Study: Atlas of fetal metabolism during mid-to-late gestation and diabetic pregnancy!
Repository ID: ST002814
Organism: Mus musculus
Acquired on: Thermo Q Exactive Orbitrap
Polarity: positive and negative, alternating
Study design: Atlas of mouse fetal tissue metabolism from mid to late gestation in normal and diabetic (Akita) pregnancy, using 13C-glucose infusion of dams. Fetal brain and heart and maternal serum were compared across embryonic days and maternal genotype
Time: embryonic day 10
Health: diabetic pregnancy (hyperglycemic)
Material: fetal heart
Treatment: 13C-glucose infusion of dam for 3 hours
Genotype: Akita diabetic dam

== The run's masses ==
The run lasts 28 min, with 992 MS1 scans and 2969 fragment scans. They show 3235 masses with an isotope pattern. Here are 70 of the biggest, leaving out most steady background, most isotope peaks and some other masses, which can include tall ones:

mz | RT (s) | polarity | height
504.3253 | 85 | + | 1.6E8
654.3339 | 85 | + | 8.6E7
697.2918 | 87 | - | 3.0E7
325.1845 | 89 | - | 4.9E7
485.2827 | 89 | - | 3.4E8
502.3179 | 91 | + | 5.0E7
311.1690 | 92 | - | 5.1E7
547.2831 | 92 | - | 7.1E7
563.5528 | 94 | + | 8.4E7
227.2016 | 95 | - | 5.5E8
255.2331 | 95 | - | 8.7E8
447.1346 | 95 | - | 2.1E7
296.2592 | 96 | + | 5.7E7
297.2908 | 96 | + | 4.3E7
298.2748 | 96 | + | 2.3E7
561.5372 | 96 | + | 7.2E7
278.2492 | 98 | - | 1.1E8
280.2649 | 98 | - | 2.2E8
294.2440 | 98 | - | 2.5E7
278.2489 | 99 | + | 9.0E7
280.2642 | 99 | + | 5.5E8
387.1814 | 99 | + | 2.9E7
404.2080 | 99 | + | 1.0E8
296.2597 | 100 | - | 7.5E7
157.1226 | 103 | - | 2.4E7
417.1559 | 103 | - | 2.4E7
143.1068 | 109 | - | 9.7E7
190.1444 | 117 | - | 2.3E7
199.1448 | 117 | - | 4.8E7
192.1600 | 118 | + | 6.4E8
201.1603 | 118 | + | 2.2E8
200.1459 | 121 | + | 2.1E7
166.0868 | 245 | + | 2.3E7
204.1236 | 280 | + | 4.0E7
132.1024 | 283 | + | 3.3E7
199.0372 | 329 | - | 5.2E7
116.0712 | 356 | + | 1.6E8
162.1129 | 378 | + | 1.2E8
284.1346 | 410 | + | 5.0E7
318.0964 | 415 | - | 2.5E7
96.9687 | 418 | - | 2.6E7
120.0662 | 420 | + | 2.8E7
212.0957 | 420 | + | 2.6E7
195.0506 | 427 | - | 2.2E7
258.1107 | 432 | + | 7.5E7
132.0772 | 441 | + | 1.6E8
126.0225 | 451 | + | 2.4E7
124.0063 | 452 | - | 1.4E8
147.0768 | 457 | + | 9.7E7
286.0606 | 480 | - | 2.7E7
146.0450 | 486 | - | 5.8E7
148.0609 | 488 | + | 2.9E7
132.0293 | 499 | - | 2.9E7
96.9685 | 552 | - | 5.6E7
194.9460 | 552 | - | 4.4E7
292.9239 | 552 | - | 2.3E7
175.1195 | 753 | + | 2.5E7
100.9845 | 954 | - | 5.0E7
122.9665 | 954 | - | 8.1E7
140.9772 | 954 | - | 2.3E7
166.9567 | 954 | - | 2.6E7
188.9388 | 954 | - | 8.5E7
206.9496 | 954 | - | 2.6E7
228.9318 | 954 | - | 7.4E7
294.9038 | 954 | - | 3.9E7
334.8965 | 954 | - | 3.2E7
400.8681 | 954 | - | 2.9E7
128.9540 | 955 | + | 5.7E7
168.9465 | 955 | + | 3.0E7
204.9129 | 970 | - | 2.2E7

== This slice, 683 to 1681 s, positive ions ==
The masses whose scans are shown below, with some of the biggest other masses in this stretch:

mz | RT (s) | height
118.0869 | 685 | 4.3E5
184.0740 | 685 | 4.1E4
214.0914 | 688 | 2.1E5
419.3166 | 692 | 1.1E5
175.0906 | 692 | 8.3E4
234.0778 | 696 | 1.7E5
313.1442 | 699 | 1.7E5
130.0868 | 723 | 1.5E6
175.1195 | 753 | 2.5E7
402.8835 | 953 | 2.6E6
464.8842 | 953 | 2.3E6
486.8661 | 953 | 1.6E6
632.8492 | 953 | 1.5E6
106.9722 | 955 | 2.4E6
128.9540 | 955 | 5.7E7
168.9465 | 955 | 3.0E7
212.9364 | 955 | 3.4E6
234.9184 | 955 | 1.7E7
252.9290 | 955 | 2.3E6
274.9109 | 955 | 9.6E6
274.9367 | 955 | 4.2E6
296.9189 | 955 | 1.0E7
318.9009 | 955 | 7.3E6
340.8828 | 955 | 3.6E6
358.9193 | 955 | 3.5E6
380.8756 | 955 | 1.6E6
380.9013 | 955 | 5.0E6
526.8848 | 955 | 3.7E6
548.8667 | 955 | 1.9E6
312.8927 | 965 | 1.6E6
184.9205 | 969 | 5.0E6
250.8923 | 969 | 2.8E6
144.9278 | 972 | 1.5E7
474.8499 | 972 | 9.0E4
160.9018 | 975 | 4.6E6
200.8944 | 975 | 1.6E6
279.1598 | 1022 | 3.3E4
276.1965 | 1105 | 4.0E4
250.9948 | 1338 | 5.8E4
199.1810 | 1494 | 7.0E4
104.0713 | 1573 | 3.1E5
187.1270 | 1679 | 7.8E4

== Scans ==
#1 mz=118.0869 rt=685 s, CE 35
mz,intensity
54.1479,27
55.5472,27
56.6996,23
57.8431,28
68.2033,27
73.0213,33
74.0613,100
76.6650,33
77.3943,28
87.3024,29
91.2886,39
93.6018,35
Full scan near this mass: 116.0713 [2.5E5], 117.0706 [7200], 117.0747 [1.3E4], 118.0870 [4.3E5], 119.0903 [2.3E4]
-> Ion formula C5H12NO2+; adduct and structure open. A better scan would help confirm this. Some main peaks are unassigned, so the spectrum may be mixed.

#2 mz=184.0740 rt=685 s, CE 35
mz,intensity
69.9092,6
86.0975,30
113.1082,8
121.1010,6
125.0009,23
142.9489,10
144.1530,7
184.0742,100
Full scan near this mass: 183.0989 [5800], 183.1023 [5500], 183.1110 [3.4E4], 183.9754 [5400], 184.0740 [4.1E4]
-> Best structure, with high confidence: Phosphocholine, C[N+](C)(C)CCOP(=O)([O-])O (C5H15NO4P, [M]+). A better scan would help confirm this.
Peaks:
- 86.0975 = C5H12N+ (loss of H3PO4)
- 125.0009 = C2H6O4P+ (loss of C3H9N)
- 184.0742 = C5H15NO4P+ precursor
Possible structures for C5H14NO4P [M]+ (probability):
- Phosphocholine, C[N+](C)(C)CCOP(=O)([O-])O: 90%
- other: 10%

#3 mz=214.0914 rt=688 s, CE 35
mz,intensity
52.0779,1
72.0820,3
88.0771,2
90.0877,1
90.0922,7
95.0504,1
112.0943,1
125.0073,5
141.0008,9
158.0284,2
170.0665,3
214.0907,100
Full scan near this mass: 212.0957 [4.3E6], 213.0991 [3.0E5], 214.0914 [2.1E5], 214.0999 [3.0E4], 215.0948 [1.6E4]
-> Best ion formula, uncertain: C7H18NO4S+. The selected precursor is its M+2 isotope peak.

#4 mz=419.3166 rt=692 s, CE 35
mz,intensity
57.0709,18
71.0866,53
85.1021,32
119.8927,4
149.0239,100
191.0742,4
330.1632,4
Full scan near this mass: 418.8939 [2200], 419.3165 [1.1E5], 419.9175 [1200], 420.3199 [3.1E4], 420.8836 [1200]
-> Ion C26H43O4+, likely [M+H]+ of C26H42O4; structure open.
Peaks:
- 57.0709 = C4H9+
- 71.0866 = C5H11+
- 85.1021 = C6H13+
- 149.0239 = C8H5O3+

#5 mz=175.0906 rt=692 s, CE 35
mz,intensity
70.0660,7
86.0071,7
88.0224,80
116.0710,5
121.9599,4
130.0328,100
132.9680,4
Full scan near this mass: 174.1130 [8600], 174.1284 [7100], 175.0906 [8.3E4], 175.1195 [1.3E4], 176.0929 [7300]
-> [M+H]+ of C7H14N2OS; best candidate, uncertain: N,N-dimethylmorpholine-4-carbothioamide, CN(C)C(=S)N1CCOCC1.
Peaks:
- 70.0660 = C4H8N+
- 86.0071 = C3H4NS+ (loss of C4H11NO)
- 88.0224 = C3H6NS+ (loss of C4H9NO)
- 130.0328 = C5H8NOS+ (loss of C2H7N)
Possible structures for C7H14N2OS [M+H]+ (probability):
- N,N-dimethylmorpholine-4-carbothioamide, CN(C)C(=S)N1CCOCC1: 59%
- other: 41%

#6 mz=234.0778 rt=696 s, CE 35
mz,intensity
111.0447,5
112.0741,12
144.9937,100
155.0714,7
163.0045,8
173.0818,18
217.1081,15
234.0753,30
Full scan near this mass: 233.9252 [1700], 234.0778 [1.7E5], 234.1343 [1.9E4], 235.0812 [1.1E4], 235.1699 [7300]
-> [M+Na]+ of C7H17NO4S; best candidate, uncertain: C[N+](C)(CCO)CCCS(=O)(=O)[O-].
Peaks:
- 111.0447 = C6H7O2+
- 112.0741 = C4H11NNaO+
- 144.9937 = C3H6NaO3S+ (loss of C4H11NO)
- 163.0045 = C3H8NaO4S+ (loss of C4H9N)
Possible structures for C7H17NO4S [M+Na]+ (probability):
- C[N+](C)(CCO)CCCS(=O)(=O)[O-]: 59%
- other: 41%

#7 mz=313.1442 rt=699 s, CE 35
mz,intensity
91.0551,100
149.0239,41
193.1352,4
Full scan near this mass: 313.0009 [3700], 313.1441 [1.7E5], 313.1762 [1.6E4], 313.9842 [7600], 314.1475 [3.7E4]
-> Likely Benzyl butyl phthalate, CCCCOC(=O)c1ccccc1C(=O)OCc1ccccc1 or a close isomer (C19H20O4, [M+H]+).
Peaks:
- 91.0551 = C7H7+
- 149.0239 = C8H5O3+

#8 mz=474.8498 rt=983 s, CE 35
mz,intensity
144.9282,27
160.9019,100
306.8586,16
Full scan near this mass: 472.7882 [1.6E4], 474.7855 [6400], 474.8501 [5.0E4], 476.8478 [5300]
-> Likely inorganic or metal-containing ion.

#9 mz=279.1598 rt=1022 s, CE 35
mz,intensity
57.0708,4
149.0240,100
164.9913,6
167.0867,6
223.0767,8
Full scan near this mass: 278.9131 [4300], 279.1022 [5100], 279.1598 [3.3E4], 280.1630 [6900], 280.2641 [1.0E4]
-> Ion C16H23O4+, likely [M+H]+ of C16H22O4; structure open.
Peaks:
- 57.0708 = C4H9+
- 149.0240 = C8H5O3+
- 167.0867 = C13H11+

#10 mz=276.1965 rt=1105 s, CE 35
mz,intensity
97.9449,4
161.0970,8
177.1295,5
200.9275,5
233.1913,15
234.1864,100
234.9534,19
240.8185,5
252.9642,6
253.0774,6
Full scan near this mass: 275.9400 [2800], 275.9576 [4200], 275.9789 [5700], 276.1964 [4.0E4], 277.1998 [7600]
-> Best ion formula, uncertain: C17H26NO2+. This spectrum alone may not be enough to confirm it.
Peaks:
- 161.0970 = C11H13O+
- 233.1913 = C16H25O+ (loss of HNCO)
- 234.1864 = C15H24NO+ (loss of C2H2O)
Possible structures for C17H25NO2 [M+H]+ (probability):
- CC(C)(C)c1cc(C2CC(=O)N2)cc(C(C)(C)C)c1O (in silico): 7%
- 3-(3,5-ditert-butyl-2-hydroxyphenyl)prop-2-enamide, CC(C)(C)c1cc(C=CC(N)=O)c(O)c(C(C)(C)C)c1: 3%
- other: 90%

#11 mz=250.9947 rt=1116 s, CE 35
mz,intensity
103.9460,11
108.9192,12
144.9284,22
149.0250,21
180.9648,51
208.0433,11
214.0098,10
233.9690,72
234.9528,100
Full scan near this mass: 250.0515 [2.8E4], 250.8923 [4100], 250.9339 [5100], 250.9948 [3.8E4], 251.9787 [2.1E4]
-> Likely inorganic or metal-containing ion.

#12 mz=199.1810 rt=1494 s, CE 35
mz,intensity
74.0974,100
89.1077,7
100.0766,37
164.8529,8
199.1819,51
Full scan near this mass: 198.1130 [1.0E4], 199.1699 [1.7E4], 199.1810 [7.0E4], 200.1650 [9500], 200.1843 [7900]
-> Ion C11H23N2O+, likely [M+H]+ of C11H22N2O; structure open.
Peaks:
- 74.0974 = C4H12N+
- 89.1077 = C4H13N2+
- 100.0766 = C5H10NO+ (loss of C6H13N)
- 199.1819 = C11H23N2O+ precursor
Possible structures for C11H22N2O [M+H]+ (probability):
- 3-cyclohexyl-1,1-diethylurea, CCN(CC)C(=O)NC1CCCCC1: 36%
- other: 64%

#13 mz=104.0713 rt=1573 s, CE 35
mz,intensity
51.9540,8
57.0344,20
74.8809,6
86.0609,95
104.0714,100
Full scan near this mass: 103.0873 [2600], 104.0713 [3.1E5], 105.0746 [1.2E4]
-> Best ion formula, uncertain: C4H10NO2+.
Peaks:
- 57.0344 = C3H5O+ (loss of CH5NO)
- 86.0609 = C4H8NO+ (loss of H2O)
- 104.0714 = C4H10NO2+ precursor

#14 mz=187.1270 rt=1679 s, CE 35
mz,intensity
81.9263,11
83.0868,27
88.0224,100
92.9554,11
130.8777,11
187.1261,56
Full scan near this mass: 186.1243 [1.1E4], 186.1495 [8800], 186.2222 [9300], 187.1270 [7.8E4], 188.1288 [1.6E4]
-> Best ion formula, uncertain: C9H19N2S+.
Peaks:
- 83.0868 = C6H11+
- 88.0224 = C3H6NS+ (loss of C6H13N)
- 187.1261 = C9H19N2S+ precursor
Possible structures for C9H18N2S [M+H]+ (probability):
- 3-cyclohexyl-1,1-dimethylthiourea, CN(C)C(=S)NC1CCCCC1: 11%
- 3-butyl-2,3,6,7-tetrahydro-1,4-thiazepin-5-amine, CCCCC1CSCCC(N)=N1: 4%
- other: 85%

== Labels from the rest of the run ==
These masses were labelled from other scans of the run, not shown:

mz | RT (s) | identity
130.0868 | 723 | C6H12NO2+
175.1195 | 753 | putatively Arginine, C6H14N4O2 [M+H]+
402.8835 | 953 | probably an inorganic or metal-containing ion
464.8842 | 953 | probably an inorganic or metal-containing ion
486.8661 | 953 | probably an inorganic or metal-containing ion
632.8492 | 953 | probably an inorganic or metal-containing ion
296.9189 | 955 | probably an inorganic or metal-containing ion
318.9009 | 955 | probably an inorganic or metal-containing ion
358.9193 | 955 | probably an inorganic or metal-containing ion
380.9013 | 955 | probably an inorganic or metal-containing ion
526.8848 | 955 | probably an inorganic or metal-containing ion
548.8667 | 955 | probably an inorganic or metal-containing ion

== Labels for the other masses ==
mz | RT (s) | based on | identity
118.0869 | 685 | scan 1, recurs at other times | probably C5H12NO2+ (the spectrum may be mixed) (perhaps background, or a peak's tail)
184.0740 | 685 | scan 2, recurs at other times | likely Phosphocholine, C5H15NO4P [M]+ (perhaps background, or a peak's tail)
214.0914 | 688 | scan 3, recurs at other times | perhaps an isotope peak of C7H18NO4S+ (perhaps background, or a peak's tail)
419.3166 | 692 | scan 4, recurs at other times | probably C26H42O4 [M+H]+ (perhaps background, or a peak's tail)
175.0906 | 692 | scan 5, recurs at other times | tentatively N,N-dimethylmorpholine-4-carbothioamide, C7H14N2OS [M+H]+ (perhaps background, or a peak's tail)
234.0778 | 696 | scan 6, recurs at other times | tentatively C[N+](C)(CCO)CCCS(=O)(=O)[O-], C7H17NO4S [M+Na]+, usually a lab contaminant (perhaps background, or a peak's tail)
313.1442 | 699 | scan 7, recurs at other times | likely Benzyl butyl phthalate or an isomer, C19H20O4 [M+H]+, usually a lab contaminant (perhaps background, or a peak's tail)
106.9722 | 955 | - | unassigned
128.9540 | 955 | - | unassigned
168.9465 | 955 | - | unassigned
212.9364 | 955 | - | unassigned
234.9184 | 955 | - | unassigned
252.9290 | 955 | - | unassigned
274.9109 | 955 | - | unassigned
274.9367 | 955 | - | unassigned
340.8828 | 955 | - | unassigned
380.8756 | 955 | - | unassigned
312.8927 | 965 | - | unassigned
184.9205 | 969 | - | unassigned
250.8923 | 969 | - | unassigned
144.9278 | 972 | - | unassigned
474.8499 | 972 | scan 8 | probably an inorganic or metal-containing ion
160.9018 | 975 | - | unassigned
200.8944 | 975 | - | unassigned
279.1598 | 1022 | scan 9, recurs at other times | probably C16H22O4 [M+H]+ (perhaps background, or a peak's tail)
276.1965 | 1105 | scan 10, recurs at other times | tentatively C17H26NO2+ (perhaps background, or a peak's tail)
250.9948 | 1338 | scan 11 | probably an inorganic or metal-containing ion
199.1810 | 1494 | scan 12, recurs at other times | probably C11H22N2O [M+H]+ (perhaps background, or a peak's tail)
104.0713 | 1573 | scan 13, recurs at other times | tentatively C4H10NO2+ (perhaps background, or a peak's tail)
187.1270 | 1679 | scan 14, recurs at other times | tentatively C9H19N2S+ (perhaps background, or a peak's tail)